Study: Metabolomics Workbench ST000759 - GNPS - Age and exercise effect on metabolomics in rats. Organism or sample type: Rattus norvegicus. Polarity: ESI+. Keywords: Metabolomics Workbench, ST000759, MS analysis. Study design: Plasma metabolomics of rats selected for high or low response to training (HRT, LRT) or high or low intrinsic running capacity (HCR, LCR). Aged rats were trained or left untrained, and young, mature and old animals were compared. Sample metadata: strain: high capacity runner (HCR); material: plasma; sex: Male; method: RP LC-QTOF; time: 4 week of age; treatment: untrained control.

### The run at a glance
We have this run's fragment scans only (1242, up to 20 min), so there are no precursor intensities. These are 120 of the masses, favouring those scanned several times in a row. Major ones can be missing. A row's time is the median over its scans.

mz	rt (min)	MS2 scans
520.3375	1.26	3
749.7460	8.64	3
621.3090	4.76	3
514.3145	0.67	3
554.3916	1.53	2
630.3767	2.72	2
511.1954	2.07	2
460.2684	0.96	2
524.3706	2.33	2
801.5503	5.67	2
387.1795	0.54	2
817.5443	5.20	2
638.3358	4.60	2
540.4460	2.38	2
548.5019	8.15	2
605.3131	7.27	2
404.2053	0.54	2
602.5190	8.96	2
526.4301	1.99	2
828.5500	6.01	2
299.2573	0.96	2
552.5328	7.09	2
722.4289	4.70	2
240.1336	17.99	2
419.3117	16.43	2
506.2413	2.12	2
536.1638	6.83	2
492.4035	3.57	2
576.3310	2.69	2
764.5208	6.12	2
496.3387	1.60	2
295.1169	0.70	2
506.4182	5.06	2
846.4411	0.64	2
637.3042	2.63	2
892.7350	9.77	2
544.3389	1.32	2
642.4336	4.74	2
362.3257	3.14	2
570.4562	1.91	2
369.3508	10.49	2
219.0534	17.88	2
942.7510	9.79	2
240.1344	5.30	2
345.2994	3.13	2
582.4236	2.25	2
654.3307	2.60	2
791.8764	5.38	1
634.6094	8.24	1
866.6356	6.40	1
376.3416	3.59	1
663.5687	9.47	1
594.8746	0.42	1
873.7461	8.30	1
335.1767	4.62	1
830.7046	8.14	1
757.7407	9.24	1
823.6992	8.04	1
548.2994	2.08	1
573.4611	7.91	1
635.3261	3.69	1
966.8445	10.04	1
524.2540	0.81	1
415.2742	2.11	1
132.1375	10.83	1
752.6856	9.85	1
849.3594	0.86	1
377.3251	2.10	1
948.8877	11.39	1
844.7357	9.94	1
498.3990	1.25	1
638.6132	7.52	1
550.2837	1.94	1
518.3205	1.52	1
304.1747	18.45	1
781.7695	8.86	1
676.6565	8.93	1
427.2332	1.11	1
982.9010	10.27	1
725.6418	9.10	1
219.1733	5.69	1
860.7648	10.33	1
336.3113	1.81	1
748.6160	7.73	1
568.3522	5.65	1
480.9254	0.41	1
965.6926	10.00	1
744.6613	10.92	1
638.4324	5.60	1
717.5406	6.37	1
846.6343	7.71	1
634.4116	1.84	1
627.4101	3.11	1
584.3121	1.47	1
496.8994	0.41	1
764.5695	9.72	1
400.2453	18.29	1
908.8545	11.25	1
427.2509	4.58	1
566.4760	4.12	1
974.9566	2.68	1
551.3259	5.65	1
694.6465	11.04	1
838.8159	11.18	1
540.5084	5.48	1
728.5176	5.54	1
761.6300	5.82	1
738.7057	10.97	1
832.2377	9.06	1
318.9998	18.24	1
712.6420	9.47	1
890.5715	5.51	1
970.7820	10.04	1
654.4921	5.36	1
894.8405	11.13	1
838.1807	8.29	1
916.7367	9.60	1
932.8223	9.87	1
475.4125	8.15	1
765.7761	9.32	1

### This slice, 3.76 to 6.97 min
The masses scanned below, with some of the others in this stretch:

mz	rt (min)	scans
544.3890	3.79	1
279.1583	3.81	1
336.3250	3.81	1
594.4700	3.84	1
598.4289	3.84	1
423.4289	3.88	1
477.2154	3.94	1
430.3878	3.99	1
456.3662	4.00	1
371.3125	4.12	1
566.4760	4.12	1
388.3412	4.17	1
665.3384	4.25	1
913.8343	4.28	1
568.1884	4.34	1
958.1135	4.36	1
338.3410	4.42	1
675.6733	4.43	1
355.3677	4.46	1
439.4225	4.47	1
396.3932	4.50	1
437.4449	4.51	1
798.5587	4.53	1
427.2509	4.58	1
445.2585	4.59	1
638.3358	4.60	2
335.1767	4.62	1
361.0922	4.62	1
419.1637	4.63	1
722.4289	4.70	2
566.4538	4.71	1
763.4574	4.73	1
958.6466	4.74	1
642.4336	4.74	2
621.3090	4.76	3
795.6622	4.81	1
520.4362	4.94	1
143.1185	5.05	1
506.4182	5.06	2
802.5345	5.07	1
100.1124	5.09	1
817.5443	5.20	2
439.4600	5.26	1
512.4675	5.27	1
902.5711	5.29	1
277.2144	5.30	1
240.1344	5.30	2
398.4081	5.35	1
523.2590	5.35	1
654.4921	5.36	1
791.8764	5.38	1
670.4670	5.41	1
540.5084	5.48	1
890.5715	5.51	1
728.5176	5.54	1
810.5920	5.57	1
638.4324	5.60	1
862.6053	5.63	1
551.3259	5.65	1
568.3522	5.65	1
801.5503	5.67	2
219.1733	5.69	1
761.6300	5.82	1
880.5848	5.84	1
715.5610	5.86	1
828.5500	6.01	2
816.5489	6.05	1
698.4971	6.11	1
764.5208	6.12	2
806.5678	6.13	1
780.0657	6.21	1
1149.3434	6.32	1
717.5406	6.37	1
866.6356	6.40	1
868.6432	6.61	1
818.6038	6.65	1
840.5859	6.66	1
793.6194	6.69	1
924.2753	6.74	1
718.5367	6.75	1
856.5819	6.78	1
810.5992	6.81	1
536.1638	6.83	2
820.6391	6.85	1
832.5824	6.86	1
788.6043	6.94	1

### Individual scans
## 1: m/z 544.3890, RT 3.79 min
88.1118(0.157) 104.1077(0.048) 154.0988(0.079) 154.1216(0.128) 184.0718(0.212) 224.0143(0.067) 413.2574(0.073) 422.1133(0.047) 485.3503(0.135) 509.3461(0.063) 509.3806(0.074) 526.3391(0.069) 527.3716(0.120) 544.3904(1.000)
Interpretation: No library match. No formula scored well. Small ions: 104.1077 C5H14NO+, 88.1118 C5H14N+.

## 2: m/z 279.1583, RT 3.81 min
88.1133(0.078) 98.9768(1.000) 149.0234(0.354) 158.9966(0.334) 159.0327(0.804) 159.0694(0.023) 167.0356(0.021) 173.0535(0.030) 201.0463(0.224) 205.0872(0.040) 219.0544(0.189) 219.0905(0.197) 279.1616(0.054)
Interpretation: Probably not a sample metabolite as such: calcium adduct ion, CaC10H27N2O4+. Estimated probability 0.73.

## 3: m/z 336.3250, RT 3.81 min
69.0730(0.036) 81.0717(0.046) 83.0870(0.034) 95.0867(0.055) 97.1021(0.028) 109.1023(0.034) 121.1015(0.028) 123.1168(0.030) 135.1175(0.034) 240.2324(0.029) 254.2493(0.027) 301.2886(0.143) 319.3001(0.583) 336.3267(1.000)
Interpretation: The ion is C22H42NO+. Estimated probability 0.99.
Peaks:
97.1021 = C7H13+
109.1023 = C8H13+
121.1015 = C9H13+
123.1168 = C9H15+
135.1175 = C10H15+
240.2324 = C15H30NO+
254.2493 = C16H32NO+
301.2886 = C22H37+
319.3001 = C22H39O+
336.3267 = C22H42NO+ (precursor)

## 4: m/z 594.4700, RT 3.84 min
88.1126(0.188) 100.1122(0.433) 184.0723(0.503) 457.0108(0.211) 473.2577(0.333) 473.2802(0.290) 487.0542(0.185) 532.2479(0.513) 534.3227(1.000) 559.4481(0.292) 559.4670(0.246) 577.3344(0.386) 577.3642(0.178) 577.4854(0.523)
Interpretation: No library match. No formula scored well. Small ions: 100.1122 C6H14N+, 88.1126 C5H14N+.

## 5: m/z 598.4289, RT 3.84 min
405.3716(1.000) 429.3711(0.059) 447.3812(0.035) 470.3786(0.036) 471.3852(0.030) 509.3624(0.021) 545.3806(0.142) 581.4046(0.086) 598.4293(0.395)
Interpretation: Likely formula C33H56O8 ([M+NH4]+, ion C33H60NO8+). Estimated probability 0.95.
Peaks:
405.3716 = C27H49O2+
429.3711 = C29H49O2+
581.4046 = C33H57O8+
598.4293 = C33H60NO8+ (precursor)
Structure candidates for C33H56O8 [M+NH4]+, most likely first:
CCCCCCCCCCCCCCCCCCCCCc1cc(O)cc(OC2OC(C(=O)O)C(O)C(O)C2O)c1 (in silico): 0.21
other: 0.79

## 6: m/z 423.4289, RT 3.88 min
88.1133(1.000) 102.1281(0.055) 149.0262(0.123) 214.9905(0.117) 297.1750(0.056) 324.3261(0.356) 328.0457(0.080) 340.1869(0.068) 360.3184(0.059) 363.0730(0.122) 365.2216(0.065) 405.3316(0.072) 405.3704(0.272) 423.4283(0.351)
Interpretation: Tentative composition C27H55N2O+. This scan alone may not settle the call.

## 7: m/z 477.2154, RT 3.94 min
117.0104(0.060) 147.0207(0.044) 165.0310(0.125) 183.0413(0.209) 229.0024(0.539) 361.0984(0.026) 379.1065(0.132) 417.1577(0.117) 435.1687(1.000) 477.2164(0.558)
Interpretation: Tentative composition C22H39O7P2+. Estimated probability 0.74. Likely class: Benzene and substituted derivatives.
Peaks:
147.0207 = C5H8O3P+
165.0310 = C5H10O4P+
229.0024 = C5H11O6P2+
379.1065 = C15H25O7P2+
417.1577 = C19H31O6P2+
435.1687 = C19H33O7P2+
477.2164 = C22H39O7P2+ (precursor)

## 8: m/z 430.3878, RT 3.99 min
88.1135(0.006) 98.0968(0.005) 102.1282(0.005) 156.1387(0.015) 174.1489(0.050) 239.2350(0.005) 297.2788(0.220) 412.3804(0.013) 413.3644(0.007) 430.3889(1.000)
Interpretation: Likely formula C25H51NO4 ([M+H]+, ion C25H52NO4+). Estimated probability 0.96. Likely class: Fatty Acyls.
Peaks:
156.1387 = C9H18NO+
174.1489 = C9H20NO2+
297.2788 = C19H37O2+
412.3804 = C25H50NO3+
430.3889 = C25H52NO4+ (precursor)
Structure candidates for C25H51NO4 [M+H]+, most likely first:
CCCCCCCCCCCCCCCC(=O)OC(C)CN(CC(C)O)CC(C)O (in silico): 0.17
other: 0.83

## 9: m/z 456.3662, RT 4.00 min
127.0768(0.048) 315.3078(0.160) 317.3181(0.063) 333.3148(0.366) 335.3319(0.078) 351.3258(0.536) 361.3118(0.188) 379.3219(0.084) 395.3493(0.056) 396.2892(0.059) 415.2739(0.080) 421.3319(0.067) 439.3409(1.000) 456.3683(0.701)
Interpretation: Likely formula C26H46O5 ([M+NH4]+, ion C26H50NO5+). Estimated probability 0.98.
Peaks:
333.3148 = C23H41O+
335.3319 = C23H43O+
351.3258 = C23H43O2+
361.3118 = C24H41O2+
379.3219 = C24H43O3+
421.3319 = C26H45O4+
439.3409 = C26H47O5+
456.3683 = C26H50NO5+ (precursor)
Structure candidates for C26H46O5 [M+NH4]+, most likely first:
CCCCCCCCCCCCCCCCCC=C1CC(CO)(COC(C)=O)OC1=O: 0.46
other: 0.54

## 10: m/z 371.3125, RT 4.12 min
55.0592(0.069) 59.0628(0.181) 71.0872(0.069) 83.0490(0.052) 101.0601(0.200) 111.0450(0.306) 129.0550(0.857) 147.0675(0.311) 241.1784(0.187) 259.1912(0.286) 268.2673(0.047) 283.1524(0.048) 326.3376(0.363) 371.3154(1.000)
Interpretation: Likely formula C22H42O4 ([M+H]+, ion C22H43O4+). Estimated probability 0.99. Likely class: Fatty Acyls.
Peaks:
83.0490 = C5H7O+
101.0601 = C5H9O2+
111.0450 = C6H7O2+
129.0550 = C6H9O3+
259.1912 = C14H27O4+
371.3154 = C22H43O4+ (precursor)

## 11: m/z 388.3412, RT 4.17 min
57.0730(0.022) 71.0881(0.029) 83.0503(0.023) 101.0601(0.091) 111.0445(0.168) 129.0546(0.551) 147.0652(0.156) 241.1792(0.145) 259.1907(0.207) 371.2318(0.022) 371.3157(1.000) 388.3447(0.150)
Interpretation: Elutes with scan 10, and the two masses fit one molecule, C22H42O4, as [M+H]+ there and [M+NH4]+ here. That would make the ion C22H46NO4+.
Peaks:
101.0601 = C5H9O2+
111.0445 = C6H7O2+
129.0546 = C6H9O3+
147.0652 = C6H11O4+
259.1907 = C14H27O4+
371.3157 = C22H43O4+
388.3447 = C22H46NO4+ (precursor)

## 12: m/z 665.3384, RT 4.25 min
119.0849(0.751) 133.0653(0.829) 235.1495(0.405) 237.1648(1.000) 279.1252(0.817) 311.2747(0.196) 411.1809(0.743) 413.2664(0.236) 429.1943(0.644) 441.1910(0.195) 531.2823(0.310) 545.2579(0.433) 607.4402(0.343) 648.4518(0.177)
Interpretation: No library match. No formula scored well. Small ions: 119.0849 C9H11+.

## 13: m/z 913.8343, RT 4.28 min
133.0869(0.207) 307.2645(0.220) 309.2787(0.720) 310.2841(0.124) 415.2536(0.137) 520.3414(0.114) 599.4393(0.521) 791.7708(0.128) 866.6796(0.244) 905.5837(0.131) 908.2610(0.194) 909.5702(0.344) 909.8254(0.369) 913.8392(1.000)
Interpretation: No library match. No formula scored well. Small ions: 133.0869 C6H13O3+.

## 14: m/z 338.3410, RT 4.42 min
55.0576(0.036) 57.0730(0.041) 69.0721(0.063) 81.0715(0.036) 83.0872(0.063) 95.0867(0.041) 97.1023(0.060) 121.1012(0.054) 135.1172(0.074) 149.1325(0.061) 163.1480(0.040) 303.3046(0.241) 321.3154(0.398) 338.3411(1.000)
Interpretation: The ion is C22H44NO+. Estimated probability 1.00. Likely class: Fatty Acyls.
Peaks:
121.1012 = C9H13+
135.1172 = C10H15+
149.1325 = C11H17+
163.1480 = C12H19+
303.3046 = C22H39+
321.3154 = C22H41O+
338.3411 = C22H44NO+ (precursor)

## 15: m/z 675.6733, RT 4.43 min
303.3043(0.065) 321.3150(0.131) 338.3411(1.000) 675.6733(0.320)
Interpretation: The ion is C44H87N2O2+. Estimated probability 0.98. Likely class: Fatty Acyls.
Peaks:
303.3043 = C22H39+
321.3150 = C22H41O+
338.3411 = C22H44NO+
675.6733 = C44H87N2O2+ (precursor)

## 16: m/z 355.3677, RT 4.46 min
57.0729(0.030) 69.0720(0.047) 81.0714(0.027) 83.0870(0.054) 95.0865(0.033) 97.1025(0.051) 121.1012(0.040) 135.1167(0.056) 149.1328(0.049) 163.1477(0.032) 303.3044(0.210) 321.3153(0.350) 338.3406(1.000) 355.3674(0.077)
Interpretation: Tentative composition C22H47N2O+. Estimated probability 0.81.
Peaks:
135.1167 = C10H15+
149.1328 = C11H17+
338.3406 = C22H44NO+
355.3674 = C22H47N2O+ (precursor)

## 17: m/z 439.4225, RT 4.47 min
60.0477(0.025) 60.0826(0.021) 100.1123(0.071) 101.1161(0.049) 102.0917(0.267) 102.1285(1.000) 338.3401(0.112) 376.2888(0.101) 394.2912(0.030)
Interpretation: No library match. Formula candidates: C27H55N2O2+, score 0.35. Small ions: 102.1285 C6H16N+, 102.0917 C5H12NO+, 100.1123 C6H14N+.

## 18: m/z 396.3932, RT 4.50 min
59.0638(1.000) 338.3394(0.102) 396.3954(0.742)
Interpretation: Tentative composition C24H50N3O+. Another ion of the same compound would help confirm this. Much of the strong signal is not assigned to this ion.

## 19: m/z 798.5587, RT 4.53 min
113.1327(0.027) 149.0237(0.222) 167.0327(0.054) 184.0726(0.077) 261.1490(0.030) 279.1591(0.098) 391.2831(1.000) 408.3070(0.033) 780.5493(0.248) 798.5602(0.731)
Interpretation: Tentative composition C44H81NO9P+. Estimated probability 0.82. Likely class: Glycerophospholipids. This scan alone may not settle the call.
Peaks:
149.0237 = C8H5O3+
184.0726 = C5H15NO4P+
279.1591 = C16H23O4+
391.2831 = C24H39O4+
798.5602 = C44H81NO9P+ (precursor)

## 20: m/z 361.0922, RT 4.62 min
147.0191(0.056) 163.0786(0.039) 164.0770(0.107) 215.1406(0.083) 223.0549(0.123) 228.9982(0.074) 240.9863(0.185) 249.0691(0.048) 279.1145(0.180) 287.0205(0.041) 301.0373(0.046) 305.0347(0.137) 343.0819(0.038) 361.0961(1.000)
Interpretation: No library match. No formula scored well. Mass differences fit H2O to 343.0819.

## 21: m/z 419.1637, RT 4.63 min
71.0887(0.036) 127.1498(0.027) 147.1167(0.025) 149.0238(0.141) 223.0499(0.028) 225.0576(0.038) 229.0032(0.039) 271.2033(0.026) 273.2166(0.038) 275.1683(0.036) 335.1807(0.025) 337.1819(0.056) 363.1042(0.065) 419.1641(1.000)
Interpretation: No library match. No formula scored well. Mass differences fit C4H8 to 363.1042. Small ions: 147.1167 C11H15+.

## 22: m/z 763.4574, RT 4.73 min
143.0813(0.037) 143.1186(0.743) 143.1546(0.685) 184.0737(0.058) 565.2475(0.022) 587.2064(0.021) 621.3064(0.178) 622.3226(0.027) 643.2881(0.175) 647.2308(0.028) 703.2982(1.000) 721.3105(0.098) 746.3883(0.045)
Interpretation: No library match. No formula scored well. Small ions: 143.1546 C8H19N2+, 143.1186 C7H15N2O+.

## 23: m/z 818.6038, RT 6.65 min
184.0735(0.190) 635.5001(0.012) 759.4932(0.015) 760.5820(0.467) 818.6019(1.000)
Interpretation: Probably PC O-40:7, C48H84NO7P, as [M+H]+. Estimated probability 0.82.
Peaks:
184.0735 = C5H15NO4P+
760.5820 = C46H81O6P+•
818.6019 = C48H85NO7P+ (precursor)

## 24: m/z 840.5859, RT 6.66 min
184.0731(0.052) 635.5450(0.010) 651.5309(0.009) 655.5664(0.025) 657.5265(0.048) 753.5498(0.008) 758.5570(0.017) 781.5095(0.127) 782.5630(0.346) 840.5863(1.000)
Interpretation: Appears at about the same time as scan 23, and together they fit one molecule, C48H84NO7P, as [M+H]+ there and [M+Na]+ here. Probably PC O-40:7, C48H84NO7P, as [M+Na]+. Estimated probability 0.79.

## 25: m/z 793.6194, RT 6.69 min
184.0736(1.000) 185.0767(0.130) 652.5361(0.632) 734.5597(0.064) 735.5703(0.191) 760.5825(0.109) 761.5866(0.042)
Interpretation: Likely formula C46H85N2O6P ([M+H]+, ion C46H86N2O6P+). Estimated probability 0.80.
Peaks:
184.0736 = C5H15NO4P+
735.5703 = C44H80O6P+

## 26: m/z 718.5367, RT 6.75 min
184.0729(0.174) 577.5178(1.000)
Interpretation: Tentative composition C39H77NO8P+. Estimated probability 0.81.
Peaks:
184.0729 = C5H15NO4P+
577.5178 = C37H69O4+

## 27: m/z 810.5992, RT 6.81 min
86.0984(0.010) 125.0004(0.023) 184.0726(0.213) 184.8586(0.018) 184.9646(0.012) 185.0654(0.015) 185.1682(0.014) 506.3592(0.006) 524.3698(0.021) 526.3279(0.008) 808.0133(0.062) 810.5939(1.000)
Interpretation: PC 38:4, C46H84NO8P, [M+H]+; phosphatidylcholine by its class-specific fragments.
Peaks:
125.0004 = C2H6O4P+
184.0726 = C5H15NO4P+
524.3698 = C26H55NO7P+
810.5939 = C46H85NO8P+ (precursor)

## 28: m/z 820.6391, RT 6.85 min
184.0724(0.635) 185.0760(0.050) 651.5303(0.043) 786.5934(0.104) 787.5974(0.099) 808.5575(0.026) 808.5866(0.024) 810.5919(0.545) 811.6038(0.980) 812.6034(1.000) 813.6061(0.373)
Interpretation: Tentative composition C45H91NO9P+.

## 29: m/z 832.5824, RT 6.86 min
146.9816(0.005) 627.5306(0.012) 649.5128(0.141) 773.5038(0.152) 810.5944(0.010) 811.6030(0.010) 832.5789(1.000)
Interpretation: Appears at about the same time as scan 27, and together they fit one molecule, C46H84NO8P, as [M+H]+ there and [M+Na]+ here. That would make the ion C46H84NNaO8P+.

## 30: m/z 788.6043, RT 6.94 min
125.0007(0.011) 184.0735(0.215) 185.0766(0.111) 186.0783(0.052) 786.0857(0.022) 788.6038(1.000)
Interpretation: The ion is C44H85NO8P+. Estimated probability 0.97. Likely class: Glycerophospholipids. The selected precursor is its M+2 isotope peak.

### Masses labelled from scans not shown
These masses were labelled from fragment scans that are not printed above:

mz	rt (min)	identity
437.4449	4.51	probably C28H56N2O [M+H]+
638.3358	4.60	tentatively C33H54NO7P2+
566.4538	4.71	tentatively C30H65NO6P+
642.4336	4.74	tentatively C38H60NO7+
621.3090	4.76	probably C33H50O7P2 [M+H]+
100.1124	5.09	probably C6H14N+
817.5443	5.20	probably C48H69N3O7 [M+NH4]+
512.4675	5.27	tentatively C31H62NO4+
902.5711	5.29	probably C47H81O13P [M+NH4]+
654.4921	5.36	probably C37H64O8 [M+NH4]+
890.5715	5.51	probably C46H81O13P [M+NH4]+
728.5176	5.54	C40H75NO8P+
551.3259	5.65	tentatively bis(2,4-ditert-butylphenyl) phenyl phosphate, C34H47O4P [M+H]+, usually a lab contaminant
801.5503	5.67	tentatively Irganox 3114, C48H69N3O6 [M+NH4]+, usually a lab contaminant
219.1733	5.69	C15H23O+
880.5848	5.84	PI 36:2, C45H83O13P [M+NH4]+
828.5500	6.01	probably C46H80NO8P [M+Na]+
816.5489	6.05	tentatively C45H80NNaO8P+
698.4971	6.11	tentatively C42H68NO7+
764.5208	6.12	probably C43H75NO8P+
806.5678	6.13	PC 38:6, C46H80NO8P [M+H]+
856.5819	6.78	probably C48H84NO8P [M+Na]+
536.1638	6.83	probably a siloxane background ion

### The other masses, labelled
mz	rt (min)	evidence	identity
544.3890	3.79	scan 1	not assigned
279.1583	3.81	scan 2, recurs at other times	probably a calcium adduct ion (perhaps background, or a peak's tail)
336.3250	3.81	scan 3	C22H42NO+
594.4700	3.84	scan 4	not assigned
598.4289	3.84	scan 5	probably C33H56O8 [M+NH4]+
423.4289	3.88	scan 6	tentatively C27H55N2O+
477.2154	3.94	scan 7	tentatively C22H39O7P2+
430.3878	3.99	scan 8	probably C25H51NO4 [M+H]+
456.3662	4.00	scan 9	probably C26H46O5 [M+NH4]+
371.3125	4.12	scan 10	probably C22H42O4 [M+H]+
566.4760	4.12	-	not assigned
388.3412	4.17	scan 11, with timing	probably [M+NH4]+ of the molecule that gives 371.3125 (C22H42O4)
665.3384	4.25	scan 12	not assigned
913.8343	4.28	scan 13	not assigned
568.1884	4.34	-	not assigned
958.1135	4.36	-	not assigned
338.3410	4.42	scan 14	C22H44NO+
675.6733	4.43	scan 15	C44H87N2O2+
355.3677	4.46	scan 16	tentatively C22H47N2O+
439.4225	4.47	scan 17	not assigned
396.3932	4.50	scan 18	tentatively C24H50N3O+ (the spectrum may be mixed)
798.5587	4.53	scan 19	tentatively C44H81NO9P+
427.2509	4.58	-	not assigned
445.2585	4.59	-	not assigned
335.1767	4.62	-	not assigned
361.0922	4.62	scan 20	not assigned
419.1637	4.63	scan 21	not assigned
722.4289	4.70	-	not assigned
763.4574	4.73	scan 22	not assigned
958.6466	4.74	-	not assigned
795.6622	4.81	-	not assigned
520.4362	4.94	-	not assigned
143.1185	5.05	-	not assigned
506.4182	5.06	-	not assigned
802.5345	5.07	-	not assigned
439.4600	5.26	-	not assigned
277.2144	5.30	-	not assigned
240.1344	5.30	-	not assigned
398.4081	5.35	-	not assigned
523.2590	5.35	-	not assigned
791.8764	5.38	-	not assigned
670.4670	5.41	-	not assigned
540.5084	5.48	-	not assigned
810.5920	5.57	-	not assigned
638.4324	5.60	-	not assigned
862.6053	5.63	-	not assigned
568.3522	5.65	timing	probably [M+NH4]+ of the molecule that gives 551.3259 (tentatively bis(2,4-ditert-butylphenyl) phenyl phosphate), usually a lab contaminant
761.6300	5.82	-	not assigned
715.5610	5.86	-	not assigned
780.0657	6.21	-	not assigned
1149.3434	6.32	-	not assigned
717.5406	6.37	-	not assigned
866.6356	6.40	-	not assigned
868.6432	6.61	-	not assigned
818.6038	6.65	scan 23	likely PC O-40:7, C48H84NO7P [M+H]+
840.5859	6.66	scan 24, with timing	probably [M+Na]+ of the molecule that gives 818.6038 (likely PC O-40:7)
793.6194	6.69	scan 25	probably C46H85N2O6P [M+H]+
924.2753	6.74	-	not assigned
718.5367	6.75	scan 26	tentatively C39H77NO8P+
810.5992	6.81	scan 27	PC 38:4, C46H84NO8P [M+H]+
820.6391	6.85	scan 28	tentatively C45H91NO9P+
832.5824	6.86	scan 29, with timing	probably [M+Na]+ of the molecule that gives 810.5992 (PC 38:4)
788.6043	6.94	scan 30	perhaps an isotope peak of C44H85NO8P+

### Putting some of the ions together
- At 4.12 min, 2 masses probably come from one molecule, C22H42O4: 371.3125 [M+H]+ and 388.3412 [M+NH4]+.
- At 5.65 min, 2 masses probably come from one molecule, tentatively bis(2,4-ditert-butylphenyl) phenyl phosphate (C34H47O4P), usually a lab contaminant: 551.3259 [M+H]+ and 568.3522 [M+NH4]+.
- At 6.65 min, 2 masses probably come from one molecule, likely PC O-40:7 (C48H84NO7P): 818.6038 [M+H]+ and 840.5859 [M+Na]+.
- At 6.81 min, 2 masses probably come from one molecule, PC 38:4 (C46H84NO8P): 810.5992 [M+H]+ and 832.5824 [M+Na]+.